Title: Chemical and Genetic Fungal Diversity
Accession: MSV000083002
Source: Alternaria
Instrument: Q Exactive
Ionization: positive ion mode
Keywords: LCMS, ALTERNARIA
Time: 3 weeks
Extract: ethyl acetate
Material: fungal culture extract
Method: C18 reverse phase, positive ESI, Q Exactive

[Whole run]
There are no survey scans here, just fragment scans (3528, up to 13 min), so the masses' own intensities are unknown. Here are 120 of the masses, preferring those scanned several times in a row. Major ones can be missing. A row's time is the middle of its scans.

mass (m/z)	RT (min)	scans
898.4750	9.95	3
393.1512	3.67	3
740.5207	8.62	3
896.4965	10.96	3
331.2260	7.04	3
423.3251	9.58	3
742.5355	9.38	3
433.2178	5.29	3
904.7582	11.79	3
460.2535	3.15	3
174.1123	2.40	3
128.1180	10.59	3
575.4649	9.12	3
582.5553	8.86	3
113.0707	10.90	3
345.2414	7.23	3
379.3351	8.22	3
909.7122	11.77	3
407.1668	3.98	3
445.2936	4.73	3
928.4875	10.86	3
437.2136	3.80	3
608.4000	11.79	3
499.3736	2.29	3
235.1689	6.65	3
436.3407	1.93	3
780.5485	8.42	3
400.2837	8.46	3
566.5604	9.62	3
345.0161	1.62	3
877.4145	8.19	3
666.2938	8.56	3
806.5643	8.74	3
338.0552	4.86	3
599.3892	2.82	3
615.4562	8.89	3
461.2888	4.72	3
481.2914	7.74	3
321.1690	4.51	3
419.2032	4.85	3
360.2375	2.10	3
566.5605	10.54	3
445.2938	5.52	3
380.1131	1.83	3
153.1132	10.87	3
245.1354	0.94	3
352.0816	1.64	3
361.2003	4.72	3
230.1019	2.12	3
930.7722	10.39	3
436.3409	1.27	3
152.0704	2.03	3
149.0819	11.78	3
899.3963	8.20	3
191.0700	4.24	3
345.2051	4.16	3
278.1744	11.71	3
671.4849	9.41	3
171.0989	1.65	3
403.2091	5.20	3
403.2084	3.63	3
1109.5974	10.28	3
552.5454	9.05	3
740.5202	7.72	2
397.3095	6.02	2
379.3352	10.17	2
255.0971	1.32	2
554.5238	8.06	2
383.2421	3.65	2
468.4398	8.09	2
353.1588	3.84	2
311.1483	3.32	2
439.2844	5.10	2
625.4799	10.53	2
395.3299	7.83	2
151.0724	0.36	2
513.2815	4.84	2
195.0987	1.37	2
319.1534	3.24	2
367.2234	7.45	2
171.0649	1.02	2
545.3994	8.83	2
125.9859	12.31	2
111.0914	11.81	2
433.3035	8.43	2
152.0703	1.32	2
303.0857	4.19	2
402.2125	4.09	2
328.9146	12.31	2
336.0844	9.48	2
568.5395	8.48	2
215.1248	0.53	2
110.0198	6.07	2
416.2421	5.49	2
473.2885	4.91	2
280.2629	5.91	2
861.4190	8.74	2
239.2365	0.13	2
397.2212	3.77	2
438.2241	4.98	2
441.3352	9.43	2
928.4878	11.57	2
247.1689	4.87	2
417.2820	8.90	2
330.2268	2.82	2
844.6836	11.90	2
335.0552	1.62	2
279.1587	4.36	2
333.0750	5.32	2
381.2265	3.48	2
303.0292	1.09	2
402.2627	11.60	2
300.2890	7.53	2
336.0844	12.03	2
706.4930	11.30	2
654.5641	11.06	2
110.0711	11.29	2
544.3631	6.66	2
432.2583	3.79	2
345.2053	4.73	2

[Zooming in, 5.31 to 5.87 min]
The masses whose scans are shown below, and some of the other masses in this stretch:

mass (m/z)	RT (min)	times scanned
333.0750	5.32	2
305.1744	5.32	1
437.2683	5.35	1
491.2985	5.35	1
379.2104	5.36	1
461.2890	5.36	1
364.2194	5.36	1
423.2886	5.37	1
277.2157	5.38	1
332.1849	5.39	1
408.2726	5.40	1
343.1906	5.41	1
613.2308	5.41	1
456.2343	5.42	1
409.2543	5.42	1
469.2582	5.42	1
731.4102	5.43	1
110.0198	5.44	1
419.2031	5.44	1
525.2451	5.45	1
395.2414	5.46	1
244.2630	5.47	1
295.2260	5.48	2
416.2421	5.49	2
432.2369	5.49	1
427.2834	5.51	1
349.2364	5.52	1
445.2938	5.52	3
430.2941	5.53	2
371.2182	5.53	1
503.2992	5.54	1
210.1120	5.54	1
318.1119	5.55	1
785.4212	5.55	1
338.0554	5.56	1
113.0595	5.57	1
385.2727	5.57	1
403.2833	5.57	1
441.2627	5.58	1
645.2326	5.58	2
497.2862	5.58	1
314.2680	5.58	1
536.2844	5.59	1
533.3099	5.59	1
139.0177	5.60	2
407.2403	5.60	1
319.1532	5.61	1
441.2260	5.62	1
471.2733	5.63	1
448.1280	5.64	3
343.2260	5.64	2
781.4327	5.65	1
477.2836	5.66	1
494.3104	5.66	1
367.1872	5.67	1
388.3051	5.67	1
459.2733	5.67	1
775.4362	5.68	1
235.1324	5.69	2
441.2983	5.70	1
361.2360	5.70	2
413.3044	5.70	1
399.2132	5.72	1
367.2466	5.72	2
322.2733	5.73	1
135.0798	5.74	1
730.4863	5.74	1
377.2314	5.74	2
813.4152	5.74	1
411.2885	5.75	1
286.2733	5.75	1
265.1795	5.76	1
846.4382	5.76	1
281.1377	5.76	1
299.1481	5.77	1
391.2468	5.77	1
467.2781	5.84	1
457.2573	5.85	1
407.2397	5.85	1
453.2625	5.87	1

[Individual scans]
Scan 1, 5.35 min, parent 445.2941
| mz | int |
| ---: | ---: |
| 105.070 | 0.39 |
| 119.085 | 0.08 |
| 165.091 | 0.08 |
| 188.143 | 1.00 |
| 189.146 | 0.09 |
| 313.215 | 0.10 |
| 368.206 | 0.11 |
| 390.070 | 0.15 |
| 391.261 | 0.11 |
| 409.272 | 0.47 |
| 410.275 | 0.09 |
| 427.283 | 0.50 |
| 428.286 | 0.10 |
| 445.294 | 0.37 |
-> Ion C27H41O5+, likely [M+H]+ of C27H40O5; structure open.
Peak formulas, by exact mass:
  445.294 = precursor
  427.283 = C27H39O4+ (loss of H2O)
  409.272 = C27H37O3+ (loss of 2 H2O)
  391.261 = C27H35O2+ (loss of 3 H2O)
  313.215 = C21H29O2+ (loss of C6H12O3)
  165.091 = C10H13O2+
  119.085 = C9H11+
  105.070 = C8H9+

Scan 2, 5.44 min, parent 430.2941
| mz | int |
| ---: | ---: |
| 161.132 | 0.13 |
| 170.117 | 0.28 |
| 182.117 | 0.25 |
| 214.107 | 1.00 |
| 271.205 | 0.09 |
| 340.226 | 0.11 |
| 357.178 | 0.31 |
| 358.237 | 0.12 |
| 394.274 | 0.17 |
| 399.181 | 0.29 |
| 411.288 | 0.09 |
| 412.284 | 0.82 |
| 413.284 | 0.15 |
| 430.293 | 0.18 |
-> [M+H]+ of C26H39NO4, probably CCC(C)c1c(O)c(C(=O)C2C3C(C)CC(C)CC3C=CC2C2(C)OC2C)c(O)n1C.
Peak formulas, by exact mass:
  430.293 = precursor
  412.284 = C26H38NO3+ (loss of H2O)
  394.274 = C26H36NO2+ (loss of 2 H2O)
  358.237 = C22H32NO3+ from *C1C=CC2CC(C)CC(C)C2C1C(=O)c1c(O)c(C(C)CC)n(C)c1O
  340.226 = C22H30NO2+ (loss of C4H10O2)
  271.205 = C19H27O+ (loss of C7H13NO3)
  214.107 = C10H16NO4+
  182.117 = C10H16NO2+
  170.117 = C9H16NO2+ from *c1c(O)c(C(C)CC)n(C)c1O
  161.132 = C12H17+
Ranked candidates for C26H39NO4 [M+H]+:
  CCC(C)c1c(O)c(C(=O)C2C3C(C)CC(C)CC3C=CC2C2(C)OC2C)c(O)n1C: 0.72
  C=C(C(C)O)C1C=CC2CC(C)CC(C)C2C1C(O)=C1C(=O)C(C(C)CC)N(C)C1=O: 0.08
  CC1=CC2CC(C)CC(C)C2C(C(=O)C2=C(O)C(C(C)C)N(C)C2=O)C1C1(C)OC1C: 0.03
  other: 0.17

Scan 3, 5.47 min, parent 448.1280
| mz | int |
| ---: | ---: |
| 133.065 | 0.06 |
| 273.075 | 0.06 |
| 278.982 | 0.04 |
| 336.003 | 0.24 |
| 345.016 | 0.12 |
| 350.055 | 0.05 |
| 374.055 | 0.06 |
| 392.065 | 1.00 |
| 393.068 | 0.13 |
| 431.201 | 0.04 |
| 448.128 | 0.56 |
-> Likely metal adduct ion.

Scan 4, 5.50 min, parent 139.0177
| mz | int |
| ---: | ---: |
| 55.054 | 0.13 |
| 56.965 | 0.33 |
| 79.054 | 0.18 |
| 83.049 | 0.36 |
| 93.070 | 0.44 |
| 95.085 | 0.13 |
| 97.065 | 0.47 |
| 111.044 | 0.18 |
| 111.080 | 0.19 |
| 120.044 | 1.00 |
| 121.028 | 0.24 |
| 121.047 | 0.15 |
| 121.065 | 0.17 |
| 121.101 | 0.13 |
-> Probably not a sample metabolite as such: calcium adduct ion, CaC4H7N2O+. This scan alone may not settle the call.

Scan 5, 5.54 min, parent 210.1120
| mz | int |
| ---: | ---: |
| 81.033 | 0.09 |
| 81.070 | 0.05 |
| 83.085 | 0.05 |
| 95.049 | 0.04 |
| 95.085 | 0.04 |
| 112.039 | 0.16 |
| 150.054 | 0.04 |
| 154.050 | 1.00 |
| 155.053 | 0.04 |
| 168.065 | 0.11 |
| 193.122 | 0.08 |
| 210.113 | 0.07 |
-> Ion C11H16NO3+, likely [M+H]+ of C11H15NO3; structure open.
Peak formulas, by exact mass:
  210.113 = precursor
  168.065 = C8H10NO3+ (loss of C3H6)
  154.050 = C7H8NO3+ (loss of C4H8)
  150.054 = C8H8NO2+ (loss of C3H8O)
  112.039 = C5H6NO2+ (loss of C6H10O)
  95.085 = C7H11+ (loss of C4H5NO3)
  95.049 = C6H7O+ (loss of C5H9NO2)
  83.085 = C6H11+ (loss of C5H5NO3)
  81.070 = C6H9+ (loss of C5H7NO3)
  81.033 = C5H5O+ (loss of C6H11NO2)

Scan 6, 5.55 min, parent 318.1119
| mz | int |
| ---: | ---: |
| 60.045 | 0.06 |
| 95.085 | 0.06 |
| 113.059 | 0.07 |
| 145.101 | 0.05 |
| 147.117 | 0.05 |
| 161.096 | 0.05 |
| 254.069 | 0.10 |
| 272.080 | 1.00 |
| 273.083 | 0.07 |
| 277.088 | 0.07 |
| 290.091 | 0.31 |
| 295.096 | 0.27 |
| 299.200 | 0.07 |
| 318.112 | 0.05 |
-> By mass alone: 113.059 C6H9O2+, 95.085 C7H11+, 60.045 C2H6NO+. No formula scored well. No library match.

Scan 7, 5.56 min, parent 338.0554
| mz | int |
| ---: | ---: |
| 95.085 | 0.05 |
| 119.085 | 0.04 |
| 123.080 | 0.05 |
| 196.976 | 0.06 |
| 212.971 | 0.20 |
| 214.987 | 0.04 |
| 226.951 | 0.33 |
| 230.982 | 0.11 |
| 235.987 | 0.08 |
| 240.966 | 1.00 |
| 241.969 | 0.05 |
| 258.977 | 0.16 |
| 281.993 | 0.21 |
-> Likely inorganic or metal-containing ion.

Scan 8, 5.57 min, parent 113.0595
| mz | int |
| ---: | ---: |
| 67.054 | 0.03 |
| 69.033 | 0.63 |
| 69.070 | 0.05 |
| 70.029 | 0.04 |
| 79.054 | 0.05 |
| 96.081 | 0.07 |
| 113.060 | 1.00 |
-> [M+H-H2O]+ of C6H10O3; best candidate, uncertain: (Hydroxyethyl)methacrylate, C=C(C)C(=O)OCCO.
Peak formulas, by exact mass:
  113.060 = precursor
  69.070 = C5H9+ (loss of CO2)
  69.033 = C4H5O+ (loss of C2H4O)
  67.054 = C5H7+ (loss of CH2O2)
Ranked candidates for C6H10O3 [M+H-H2O]+:
  (Hydroxyethyl)methacrylate, C=C(C)C(=O)OCCO: 0.67
  other: 0.33

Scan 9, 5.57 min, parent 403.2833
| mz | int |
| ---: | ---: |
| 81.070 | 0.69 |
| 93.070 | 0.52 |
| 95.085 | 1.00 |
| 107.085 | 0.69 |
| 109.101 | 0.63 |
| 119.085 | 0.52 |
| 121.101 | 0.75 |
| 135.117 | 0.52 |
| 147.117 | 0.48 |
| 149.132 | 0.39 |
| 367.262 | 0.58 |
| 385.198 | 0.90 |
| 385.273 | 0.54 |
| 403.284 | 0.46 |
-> [M+H]+ of C25H38O4; best candidate, uncertain: terpestacin, CC1=CCC2(C)C(=O)C(O)=C(C(C)CO)C2CC=C(C)C(O)CCC(C)=CCC1.
Peak formulas, by exact mass:
  403.284 = precursor
  385.273 = C25H37O3+ (loss of H2O)
  367.262 = C25H35O2+ (loss of 2 H2O)
  149.132 = C11H17+
  147.117 = C11H15+
  135.117 = C10H15+
  119.085 = C9H11+
  109.101 = C8H13+
  107.085 = C8H11+
  95.085 = C7H11+
  93.070 = C7H9+
  81.070 = C6H9+
Ranked candidates for C25H38O4 [M+H]+:
  terpestacin, CC1=CCC2(C)C(=O)C(O)=C(C(C)CO)C2CC=C(C)C(O)CCC(C)=CCC1: 0.51
  other: 0.49

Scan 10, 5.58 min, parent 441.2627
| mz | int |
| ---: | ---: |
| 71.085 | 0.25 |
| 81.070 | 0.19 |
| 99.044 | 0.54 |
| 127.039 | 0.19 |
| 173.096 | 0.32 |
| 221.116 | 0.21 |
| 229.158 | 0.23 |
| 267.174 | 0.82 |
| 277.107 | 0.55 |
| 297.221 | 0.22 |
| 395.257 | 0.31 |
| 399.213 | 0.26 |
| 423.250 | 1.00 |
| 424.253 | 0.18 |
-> The ion is C27H37O5+. Likely class: Steroids and steroid derivatives.
Peak formulas, by exact mass:
  395.257 = C26H35O3+ (loss of CH2O2)
  297.221 = C21H29O+ (loss of C6H8O4)
  277.107 = C15H17O5+ (loss of C12H20)
  267.174 = C19H23O+ (loss of C8H14O4)
  229.158 = C16H21O+
  221.116 = C13H17O3+
  173.096 = C12H13O+
  127.039 = C6H7O3+
  99.044 = C5H7O2+
  81.070 = C6H9+
  71.085 = C5H11+

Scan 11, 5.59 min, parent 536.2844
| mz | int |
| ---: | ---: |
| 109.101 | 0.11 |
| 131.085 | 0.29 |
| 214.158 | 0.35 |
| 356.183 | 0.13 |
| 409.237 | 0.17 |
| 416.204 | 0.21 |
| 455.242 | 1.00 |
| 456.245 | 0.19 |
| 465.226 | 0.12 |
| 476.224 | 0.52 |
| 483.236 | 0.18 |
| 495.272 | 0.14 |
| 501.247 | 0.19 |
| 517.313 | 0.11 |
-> Tentative composition C28H42NO9+.
Peak formulas, by exact mass:
  501.247 = C28H37O8+ (loss of H2O + NH3)
  483.236 = C28H35O7+ (loss of 2 H2O + NH3)
  465.226 = C28H33O6+
  455.242 = C27H35O6+
  416.204 = C20H32O9+•
  409.237 = C26H33O4+
  356.183 = C18H28O7+•
  214.158 = C15H20N+
  131.085 = C10H11+
  109.101 = C8H13+

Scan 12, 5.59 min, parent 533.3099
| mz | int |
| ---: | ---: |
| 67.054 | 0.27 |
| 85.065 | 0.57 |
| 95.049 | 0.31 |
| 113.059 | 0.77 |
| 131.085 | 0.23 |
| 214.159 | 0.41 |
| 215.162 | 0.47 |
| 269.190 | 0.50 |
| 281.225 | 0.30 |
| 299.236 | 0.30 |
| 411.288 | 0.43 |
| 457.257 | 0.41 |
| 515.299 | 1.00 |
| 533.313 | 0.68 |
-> Precursor loses H2O to 515.299. By mass alone: 131.085 C10H11+, 113.059 C6H9O2+, 95.049 C6H7O+, 85.065 C5H9O+, 67.054 C5H7+. No formula scored well. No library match.

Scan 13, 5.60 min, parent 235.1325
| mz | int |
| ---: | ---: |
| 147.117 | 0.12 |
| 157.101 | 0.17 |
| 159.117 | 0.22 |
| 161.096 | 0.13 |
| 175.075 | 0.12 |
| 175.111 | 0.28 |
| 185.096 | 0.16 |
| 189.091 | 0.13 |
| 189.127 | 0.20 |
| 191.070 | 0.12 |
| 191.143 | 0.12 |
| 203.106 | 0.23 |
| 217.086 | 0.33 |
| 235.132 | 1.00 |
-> Ion C14H19O3+, likely [M+H]+ of C14H18O3; structure open. Likely class: Pyrans.
Peak formulas, by exact mass:
  235.132 = precursor
  203.106 = C13H15O2+ (loss of CH4O)
  191.143 = C13H19O+ (loss of CO2)
  191.070 = C11H11O3+ (loss of C3H8)
  189.127 = C13H17O+ (loss of CH2O2)
  189.091 = C12H13O2+ (loss of C2H6O)
  185.096 = C13H13O+
  175.111 = C12H15O+ (loss of C2H4O2)
  175.075 = C11H11O2+ (loss of C3H8O)
  161.096 = C11H13O+ (loss of C3H6O2)
  159.117 = C12H15+ (loss of C2H4O3)
  157.101 = C12H13+ (loss of C2H6O3)
  147.117 = C11H15+ (loss of C3H4O3)
Ranked candidates for C14H18O3 [M+H]+:
  Phomenin B, CC=C(C)C=C(C)c1cc(OC)c(C)c(=O)o1: 0.28
  CC=C(C)C=C(C)c1oc(=O)cc(OC)c1C: 0.14
  CCC=C(C)C=Cc1cc(OC)c(C)c(=O)o1: 0.04
  other: 0.54

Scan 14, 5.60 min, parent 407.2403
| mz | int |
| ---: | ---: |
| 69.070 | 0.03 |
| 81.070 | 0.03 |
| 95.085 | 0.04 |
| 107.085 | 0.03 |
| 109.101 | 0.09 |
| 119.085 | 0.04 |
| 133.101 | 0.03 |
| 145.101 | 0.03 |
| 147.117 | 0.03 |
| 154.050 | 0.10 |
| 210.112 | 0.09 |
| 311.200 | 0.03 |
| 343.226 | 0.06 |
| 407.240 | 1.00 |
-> Tentative composition C23H35O6+. This scan alone may not settle the call.
Peak formulas, by exact mass:
  407.240 = precursor
  343.226 = C22H31O3+ (loss of CH2O2 + H2O)
  311.200 = C21H27O2+
  147.117 = C11H15+
  145.101 = C11H13+
  133.101 = C10H13+
  119.085 = C9H11+
  109.101 = C8H13+
  107.085 = C8H11+
  95.085 = C7H11+
  81.070 = C6H9+
  69.070 = C5H9+

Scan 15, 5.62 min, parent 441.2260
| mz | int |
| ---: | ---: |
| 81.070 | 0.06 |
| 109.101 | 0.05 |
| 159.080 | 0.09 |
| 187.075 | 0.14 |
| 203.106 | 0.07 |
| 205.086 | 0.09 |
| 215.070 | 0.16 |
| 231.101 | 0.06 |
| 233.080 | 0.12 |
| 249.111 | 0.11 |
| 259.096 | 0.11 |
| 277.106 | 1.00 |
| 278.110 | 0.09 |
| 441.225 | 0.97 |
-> Ion C26H33O6+, likely [M+H]+ of C26H32O6; structure open.
Peak formulas, by exact mass:
  441.225 = precursor
  277.106 = C15H17O5+ (loss of C11H16O)
  259.096 = C15H15O4+ (loss of C11H18O2)
  249.111 = C14H17O4+ (loss of C12H16O2)
  233.080 = C13H13O4+
  231.101 = C14H15O3+
  215.070 = C13H11O3+
  205.086 = C12H13O3+
  203.106 = C13H15O2+
  187.075 = C12H11O2+
  159.080 = C11H11O+
  109.101 = C8H13+
  81.070 = C6H9+

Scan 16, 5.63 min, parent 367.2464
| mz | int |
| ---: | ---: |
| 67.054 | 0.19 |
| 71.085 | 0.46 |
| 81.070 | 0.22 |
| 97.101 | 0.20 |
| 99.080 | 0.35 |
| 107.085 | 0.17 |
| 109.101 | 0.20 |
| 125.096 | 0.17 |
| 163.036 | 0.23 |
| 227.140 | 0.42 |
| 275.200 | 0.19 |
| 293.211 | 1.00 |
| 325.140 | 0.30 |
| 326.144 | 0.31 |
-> By mass alone: 125.096 C8H13O+, 109.101 C8H13+, 107.085 C8H11+, 99.080 C6H11O+, 97.101 C7H13+, 81.070 C6H9+, 71.085 C5H11+, 67.054 C5H7+. No formula scored well. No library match.

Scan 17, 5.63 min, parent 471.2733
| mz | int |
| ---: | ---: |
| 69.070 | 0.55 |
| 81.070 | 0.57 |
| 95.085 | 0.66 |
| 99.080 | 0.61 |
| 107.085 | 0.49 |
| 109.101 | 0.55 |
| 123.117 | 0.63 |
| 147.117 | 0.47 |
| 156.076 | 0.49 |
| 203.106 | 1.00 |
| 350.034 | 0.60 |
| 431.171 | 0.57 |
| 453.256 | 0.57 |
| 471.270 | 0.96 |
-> Ranked ion formulas (unconfirmed): C28H39O6+ 0.80. Assuming C28H39O6+: peaks explained: 203.106 C13H15O2+, 147.117 C11H15+, 123.117 C9H15+, 109.101 C8H13+, 107.085 C8H11+, 99.080 C6H11O+, 95.085 C7H11+, 81.070 C6H9+, 69.070 C5H9+. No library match.

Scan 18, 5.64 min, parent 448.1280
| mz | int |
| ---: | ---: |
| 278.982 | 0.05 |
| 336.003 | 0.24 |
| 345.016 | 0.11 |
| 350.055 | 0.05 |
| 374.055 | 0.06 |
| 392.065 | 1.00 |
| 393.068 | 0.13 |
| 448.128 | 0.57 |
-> Likely metal adduct ion.

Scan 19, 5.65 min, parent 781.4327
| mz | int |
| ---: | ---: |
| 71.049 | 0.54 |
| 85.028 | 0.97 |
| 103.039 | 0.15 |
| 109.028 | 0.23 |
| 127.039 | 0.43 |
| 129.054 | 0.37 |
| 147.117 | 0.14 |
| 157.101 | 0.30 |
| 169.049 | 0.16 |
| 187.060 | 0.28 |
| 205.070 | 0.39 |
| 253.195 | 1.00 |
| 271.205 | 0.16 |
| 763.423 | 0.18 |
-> Ion C41H65O14+, likely [M+H]+ of C41H64O14; structure open. Likely class: Steroids and steroid derivatives.
Peak formulas, by exact mass:
  763.423 = C41H63O13+ (loss of H2O)
  271.205 = C19H27O+
  253.195 = C19H25+
  205.070 = C8H13O6+
  187.060 = C8H11O5+
  169.049 = C8H9O4+
  157.101 = C12H13+
  147.117 = C11H15+
  129.054 = C6H9O3+
  127.039 = C6H7O3+
  109.028 = C6H5O2+
  103.039 = C4H7O3+
  85.028 = C4H5O2+
  71.049 = C4H7O+

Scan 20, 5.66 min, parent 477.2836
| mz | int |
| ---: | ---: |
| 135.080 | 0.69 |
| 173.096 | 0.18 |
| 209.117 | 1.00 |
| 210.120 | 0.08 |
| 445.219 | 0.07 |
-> [M+H]+ of C27H40O7, probably CCCCOCCOCC(O)COc1ccc(C(C)(C)c2ccc(OCC(O)CO)cc2)cc1. Likely class: Benzene and substituted derivatives.
Peak formulas, by exact mass:
  209.117 = C12H17O3+ from *C(C)(C)c1ccc(OCC(O)CO)cc1
  173.096 = C12H13O+
  135.080 = C9H11O+
Ranked candidates for C27H40O7 [M+H]+:
  CCCCOCCOCC(O)COc1ccc(C(C)(C)c2ccc(OCC(O)CO)cc2)cc1: 0.74
  other: 0.26

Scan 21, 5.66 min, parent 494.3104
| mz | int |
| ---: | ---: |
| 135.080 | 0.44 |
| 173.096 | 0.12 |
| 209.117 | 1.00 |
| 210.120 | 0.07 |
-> Elutes with scan 20, and together they fit one molecule, C27H40O7, as [M+H]+ there and [M+NH4]+ here. [M+NH4]+ of C27H40O7, probably CCCCOCCOCC(O)COc1ccc(C(C)(C)c2ccc(OCC(O)CO)cc2)cc1. Likely class: Benzene and substituted derivatives.
Peak formulas, by exact mass:
  209.117 = C12H17O3+ from *C(C)(C)c1ccc(OCC(O)CO)cc1
  173.096 = C12H13O+
  135.080 = C9H11O+
Ranked candidates for C27H40O7 [M+NH4]+:
  CCCCOCCOCC(O)COc1ccc(C(C)(C)c2ccc(OCC(O)CO)cc2)cc1: 0.78
  other: 0.22

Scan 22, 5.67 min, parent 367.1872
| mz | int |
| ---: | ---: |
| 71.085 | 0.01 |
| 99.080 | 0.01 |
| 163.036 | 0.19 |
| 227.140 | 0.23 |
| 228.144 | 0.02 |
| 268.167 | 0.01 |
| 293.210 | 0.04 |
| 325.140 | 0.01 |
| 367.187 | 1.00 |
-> Ion C21H28NaO4+, likely [M+Na]+ of C21H28O4; structure open.
Peak formulas, by exact mass:
  367.187 = precursor
  325.140 = C18H22NaO4+ (loss of C3H6)
  227.140 = C14H20NaO+ (loss of C7H8O3)
  163.036 = C7H8NaO3+
  99.080 = C6H11O+
  71.085 = C5H11+
Ranked candidates for C21H28O4 [M+Na]+:
  CC1CC(=O)C2=C(O1)OC1(C)CCC3C(C)(C)C=CC(=O)C3(C)C1C2: 0.16
  CC1CC2=C(CC3C(C)(CCC4C(C)(C)C=CC(=O)C43C)O2)C(=O)O1: 0.09
  CC(C=O)=CCCC(C)C1=CCC2(C)OC3=C(CC12)C(=O)CCC3O: 0.05
  other: 0.70

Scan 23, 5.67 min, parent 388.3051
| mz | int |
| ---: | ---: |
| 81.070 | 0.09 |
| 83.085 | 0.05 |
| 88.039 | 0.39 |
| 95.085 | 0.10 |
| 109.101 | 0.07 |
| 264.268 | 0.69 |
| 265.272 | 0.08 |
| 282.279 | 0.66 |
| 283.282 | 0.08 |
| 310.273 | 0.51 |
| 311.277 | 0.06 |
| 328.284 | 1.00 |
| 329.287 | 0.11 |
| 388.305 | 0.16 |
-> Ion C21H42NO5+, likely [M+H]+ of C21H41NO5; structure open.
Peak formulas, by exact mass:
  388.305 = precursor
  328.284 = C19H38NO3+ (loss of C2H4O2)
  310.273 = C19H36NO2+ (loss of C2H6O3)
  282.279 = C18H36NO+ (loss of C3H6O4)
  264.268 = C18H34N+ (loss of C3H8O5)
  109.101 = C8H13+
  95.085 = C7H11+
  88.039 = C3H6NO2+
  83.085 = C6H11+
  81.070 = C6H9+

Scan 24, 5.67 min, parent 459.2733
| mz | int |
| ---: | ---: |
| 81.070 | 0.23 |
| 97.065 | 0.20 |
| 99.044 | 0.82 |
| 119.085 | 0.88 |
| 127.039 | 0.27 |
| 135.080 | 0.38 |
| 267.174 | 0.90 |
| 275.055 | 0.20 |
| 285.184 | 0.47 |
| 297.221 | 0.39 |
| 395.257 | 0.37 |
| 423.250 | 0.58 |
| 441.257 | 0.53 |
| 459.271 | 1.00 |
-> Tentative composition C27H39O6+.
Peak formulas, by exact mass:
  459.271 = precursor
  395.257 = C26H35O3+ (loss of CH2O2 + H2O)
  297.221 = C21H29O+ (loss of C6H10O5)
  285.184 = C19H25O2+ (loss of C8H14O4)
  275.055 = C14H11O6+ (loss of C13H28)
  267.174 = C19H23O+ (loss of C8H16O5)
  135.080 = C9H11O+
  127.039 = C6H7O3+
  119.085 = C9H11+
  99.044 = C5H7O2+
  97.065 = C6H9O+
  81.070 = C6H9+

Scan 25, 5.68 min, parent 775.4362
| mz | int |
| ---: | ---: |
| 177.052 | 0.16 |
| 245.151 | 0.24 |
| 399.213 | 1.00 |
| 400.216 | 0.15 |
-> Ion C44H64NaO10+, likely [2M+Na]+ of C22H32O5; structure open. Another ion of the same compound would help confirm this.
Peak formulas, by exact mass:
  399.213 = C22H32NaO5+
  245.151 = C14H22NaO2+
  177.052 = C8H10NaO3+

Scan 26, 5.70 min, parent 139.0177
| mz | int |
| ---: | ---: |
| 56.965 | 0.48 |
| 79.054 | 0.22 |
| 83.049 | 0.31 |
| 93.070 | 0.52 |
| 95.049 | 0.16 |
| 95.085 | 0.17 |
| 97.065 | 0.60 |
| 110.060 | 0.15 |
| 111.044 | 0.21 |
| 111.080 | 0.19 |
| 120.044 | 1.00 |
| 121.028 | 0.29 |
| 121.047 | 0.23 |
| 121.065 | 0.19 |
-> Probably not a sample metabolite as such: calcium adduct ion, CaC4H7N2O+. This scan alone may not settle the call.

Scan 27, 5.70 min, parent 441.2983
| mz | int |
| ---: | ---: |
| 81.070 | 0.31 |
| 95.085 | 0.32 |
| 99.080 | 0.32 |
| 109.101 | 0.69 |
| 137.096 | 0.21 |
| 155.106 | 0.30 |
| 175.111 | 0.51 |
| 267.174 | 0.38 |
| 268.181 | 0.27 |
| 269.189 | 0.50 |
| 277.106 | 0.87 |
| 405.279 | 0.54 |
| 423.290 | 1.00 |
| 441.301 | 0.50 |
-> The ion is C28H41O4+. Likely class: Steroids and steroid derivatives.
Peak formulas, by exact mass:
  441.301 = precursor
  405.279 = C28H37O2+ (loss of 2 H2O)
  269.189 = C19H25O+ (loss of C9H16O3)
  268.181 = C19H24O+•
  267.174 = C19H23O+ (loss of C9H18O3)
  175.111 = C12H15O+
  155.106 = C9H15O2+
  137.096 = C9H13O+
  109.101 = C8H13+
  99.080 = C6H11O+
  95.085 = C7H11+
  81.070 = C6H9+

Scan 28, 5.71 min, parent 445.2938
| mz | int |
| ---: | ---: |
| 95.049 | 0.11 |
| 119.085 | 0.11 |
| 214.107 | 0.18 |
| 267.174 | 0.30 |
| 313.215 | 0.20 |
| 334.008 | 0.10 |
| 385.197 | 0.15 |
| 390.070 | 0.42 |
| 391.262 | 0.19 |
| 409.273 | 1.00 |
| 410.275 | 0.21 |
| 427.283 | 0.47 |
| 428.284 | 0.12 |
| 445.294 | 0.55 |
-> Ion C27H41O5+, likely [M+H]+ of C27H40O5; structure open. This scan alone may not settle the call.
Peak formulas, by exact mass:
  445.294 = precursor
  427.283 = C27H39O4+ (loss of H2O)
  409.273 = C27H37O3+ (loss of 2 H2O)
  391.262 = C27H35O2+ (loss of 3 H2O)
  313.215 = C21H29O2+ (loss of C6H12O3)
  267.174 = C19H23O+ (loss of C8H18O4)
  119.085 = C9H11+
  95.049 = C6H7O+

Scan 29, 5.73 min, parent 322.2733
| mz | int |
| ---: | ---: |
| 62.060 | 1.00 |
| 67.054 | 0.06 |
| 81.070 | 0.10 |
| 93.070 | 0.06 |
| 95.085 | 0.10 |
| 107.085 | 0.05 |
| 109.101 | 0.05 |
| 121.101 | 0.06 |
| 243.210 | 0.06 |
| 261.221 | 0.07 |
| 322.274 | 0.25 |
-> Tentatively the lipid NAE 18:3 (C20H35NO2, [M+H]+).
Peak formulas, by exact mass:
  322.274 = precursor
  261.221 = C18H29O+ (loss of C2H7NO)
  243.210 = C18H27+
  109.101 = C8H13+
  107.085 = C8H11+
  95.085 = C7H11+
  93.070 = C7H9+
  81.070 = C6H9+
  67.054 = C5H7+
  62.060 = C2H8NO+

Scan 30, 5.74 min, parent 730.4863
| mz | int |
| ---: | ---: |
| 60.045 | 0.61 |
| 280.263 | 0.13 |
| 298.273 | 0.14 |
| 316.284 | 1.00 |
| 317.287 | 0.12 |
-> Ranked ion formulas (unconfirmed): C42H68NO9+ 0.57. If right, neutral C42H67NO9, [M+H]+. Assuming C42H68NO9+: peaks explained: 316.284 C18H38NO3+, 298.273 C18H36NO2+, 280.263 C18H34NO+, 60.045 C2H6NO+. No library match.

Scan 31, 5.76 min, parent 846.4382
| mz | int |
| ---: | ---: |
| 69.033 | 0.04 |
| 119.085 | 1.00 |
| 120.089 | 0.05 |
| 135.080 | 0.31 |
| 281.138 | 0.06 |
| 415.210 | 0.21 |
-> By mass alone: 135.080 C9H11O+, 119.085 C9H11+. No formula scored well. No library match.

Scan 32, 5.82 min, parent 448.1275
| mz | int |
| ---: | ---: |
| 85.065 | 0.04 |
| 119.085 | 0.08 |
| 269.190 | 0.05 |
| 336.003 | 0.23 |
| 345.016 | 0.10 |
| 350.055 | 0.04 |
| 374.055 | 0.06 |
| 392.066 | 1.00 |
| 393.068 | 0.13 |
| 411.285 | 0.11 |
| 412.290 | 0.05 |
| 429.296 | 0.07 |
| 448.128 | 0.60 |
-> Likely metal adduct ion.

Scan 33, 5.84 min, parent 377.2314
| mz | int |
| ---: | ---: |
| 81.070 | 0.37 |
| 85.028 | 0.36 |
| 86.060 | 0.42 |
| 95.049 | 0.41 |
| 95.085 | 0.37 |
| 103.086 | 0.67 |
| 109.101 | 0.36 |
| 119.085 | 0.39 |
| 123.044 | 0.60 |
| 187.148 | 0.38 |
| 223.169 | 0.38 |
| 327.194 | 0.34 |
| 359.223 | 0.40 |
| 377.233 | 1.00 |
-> Elutes with scan 25, and the two masses fit one molecule, C22H32O5, as [2M+Na]+ there and [M+H]+ here. The ion is then C22H33O5+.
Peak formulas, by exact mass:
  377.233 = precursor
  327.194 = C21H27O3+
  223.169 = C14H23O2+ (loss of C8H10O3)
  187.148 = C14H19+ (loss of C8H14O5)
  123.044 = C7H7O2+
  119.085 = C9H11+
  109.101 = C8H13+
  95.085 = C7H11+
  95.049 = C6H7O+
  85.028 = C4H5O2+
  81.070 = C6H9+

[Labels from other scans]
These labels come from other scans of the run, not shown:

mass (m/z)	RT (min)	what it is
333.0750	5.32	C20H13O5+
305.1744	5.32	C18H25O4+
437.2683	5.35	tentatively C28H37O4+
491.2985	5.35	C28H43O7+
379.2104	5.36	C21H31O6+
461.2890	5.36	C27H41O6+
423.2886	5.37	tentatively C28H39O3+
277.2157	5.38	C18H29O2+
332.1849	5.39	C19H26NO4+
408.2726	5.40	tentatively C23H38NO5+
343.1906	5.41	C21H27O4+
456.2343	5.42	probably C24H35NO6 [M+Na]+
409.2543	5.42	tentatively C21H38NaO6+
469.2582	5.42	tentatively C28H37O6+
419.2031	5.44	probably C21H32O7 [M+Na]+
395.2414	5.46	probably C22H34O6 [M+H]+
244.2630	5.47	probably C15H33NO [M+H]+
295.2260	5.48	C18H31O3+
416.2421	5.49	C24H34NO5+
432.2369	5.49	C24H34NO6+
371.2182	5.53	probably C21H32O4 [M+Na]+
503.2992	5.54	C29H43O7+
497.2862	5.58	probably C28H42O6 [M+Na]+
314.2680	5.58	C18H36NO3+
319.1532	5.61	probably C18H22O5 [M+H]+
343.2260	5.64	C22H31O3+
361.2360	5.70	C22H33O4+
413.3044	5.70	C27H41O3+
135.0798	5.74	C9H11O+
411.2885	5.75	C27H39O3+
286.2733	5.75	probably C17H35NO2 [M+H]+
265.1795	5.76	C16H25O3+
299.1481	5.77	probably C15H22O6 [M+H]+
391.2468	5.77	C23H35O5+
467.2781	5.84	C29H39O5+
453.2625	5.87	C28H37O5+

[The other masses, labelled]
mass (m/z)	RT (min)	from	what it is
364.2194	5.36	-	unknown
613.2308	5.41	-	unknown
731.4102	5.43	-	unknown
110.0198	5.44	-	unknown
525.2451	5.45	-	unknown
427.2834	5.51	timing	probably [M+H-H2O]+ of the molecule that gives 445.2938 (C27H40O5)
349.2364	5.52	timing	probably [M+H]+ of the molecule that gives 371.2182 (C21H32O4)
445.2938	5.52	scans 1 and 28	probably C27H40O5 [M+H]+
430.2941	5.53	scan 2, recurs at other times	likely CCC(C)c1c(O)c(C(=O)C2C3C(C)CC(C)CC3C=CC2C2(C)OC2C)c(O)n1C, C26H39NO4 [M+H]+ (perhaps background, or a peak's tail)
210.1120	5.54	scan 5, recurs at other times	probably C11H15NO3 [M+H]+ (perhaps background, or a peak's tail)
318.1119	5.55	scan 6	unknown
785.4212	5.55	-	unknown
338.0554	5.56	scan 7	probably an inorganic or metal-containing ion
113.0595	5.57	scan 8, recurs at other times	tentatively (Hydroxyethyl)methacrylate, C6H10O3 [M+H-H2O]+, usually a lab contaminant (perhaps background, or a peak's tail)
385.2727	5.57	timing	probably [M+H-H2O]+ of the molecule that gives 403.2833 (tentatively terpestacin)
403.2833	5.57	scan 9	tentatively terpestacin, C25H38O4 [M+H]+
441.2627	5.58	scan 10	C27H37O5+
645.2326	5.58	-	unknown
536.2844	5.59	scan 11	tentatively C28H42NO9+
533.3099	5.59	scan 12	unknown
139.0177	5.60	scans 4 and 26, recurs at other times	probably a calcium adduct ion (perhaps background, or a peak's tail)
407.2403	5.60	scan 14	tentatively C23H35O6+
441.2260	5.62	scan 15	probably C26H32O6 [M+H]+
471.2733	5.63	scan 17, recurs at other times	unknown (perhaps background, or a peak's tail)
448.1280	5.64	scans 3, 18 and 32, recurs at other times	probably a metal adduct ion (perhaps background, or a peak's tail)
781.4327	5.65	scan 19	probably C41H64O14 [M+H]+
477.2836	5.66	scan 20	likely CCCCOCCOCC(O)COc1ccc(C(C)(C)c2ccc(OCC(O)CO)cc2)cc1, C27H40O7 [M+H]+, usually a lab contaminant
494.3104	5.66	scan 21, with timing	probably [M+NH4]+ of the molecule that gives 477.2836 (C27H40O7), usually a lab contaminant
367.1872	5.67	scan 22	probably C21H28O4 [M+Na]+
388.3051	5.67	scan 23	probably C21H41NO5 [M+H]+
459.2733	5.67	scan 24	tentatively C27H39O6+
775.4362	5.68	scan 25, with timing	probably [2M+Na]+ of the molecule that gives 377.2314 (C22H32O5)
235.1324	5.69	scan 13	probably C14H18O3 [M+H]+
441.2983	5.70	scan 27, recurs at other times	C28H41O4+ (perhaps background, or a peak's tail)
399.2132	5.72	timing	probably [M+Na]+ of the molecule that gives 377.2314 (C22H32O5)
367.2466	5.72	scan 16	unknown
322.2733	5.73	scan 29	tentatively NAE 18:3, C20H35NO2 [M+H]+
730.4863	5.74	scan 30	unknown
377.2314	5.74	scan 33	probably C22H32O5 [M+H]+
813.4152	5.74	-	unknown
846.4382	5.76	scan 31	unknown
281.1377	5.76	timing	probably [M+H-H2O]+ of the molecule that gives 299.1481 (C15H22O6)
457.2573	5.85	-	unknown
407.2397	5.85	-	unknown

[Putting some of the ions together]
- At 5.52 min, 2 masses probably come from one molecule, C27H40O5: 445.2938 [M+H]+ and 427.2834 [M+H-H2O]+.
- At 5.53 min, 2 masses probably come from one molecule, C21H32O4: 371.2182 [M+Na]+ and 349.2364 [M+H]+.
- At 5.57 min, 2 masses probably come from one molecule, tentatively terpestacin (C25H38O4): 403.2833 [M+H]+ and 385.2727 [M+H-H2O]+.
- At 5.66 min, 2 masses probably come from one molecule, likely CCCCOCCOCC(O)COc1ccc(C(C)(C)c2ccc(OCC(O)CO)cc2)cc1 (C27H40O7), usually a lab contaminant: 477.2836 [M+H]+ and 494.3104 [M+NH4]+.
- At 5.74 min, 3 masses probably come from one molecule, C22H32O5: 377.2314 [M+H]+, 399.2132 [M+Na]+ and 775.4362 [2M+Na]+.
- At 5.77 min, 2 masses probably come from one molecule, C15H22O6: 299.1481 [M+H]+ and 281.1377 [M+H-H2O]+.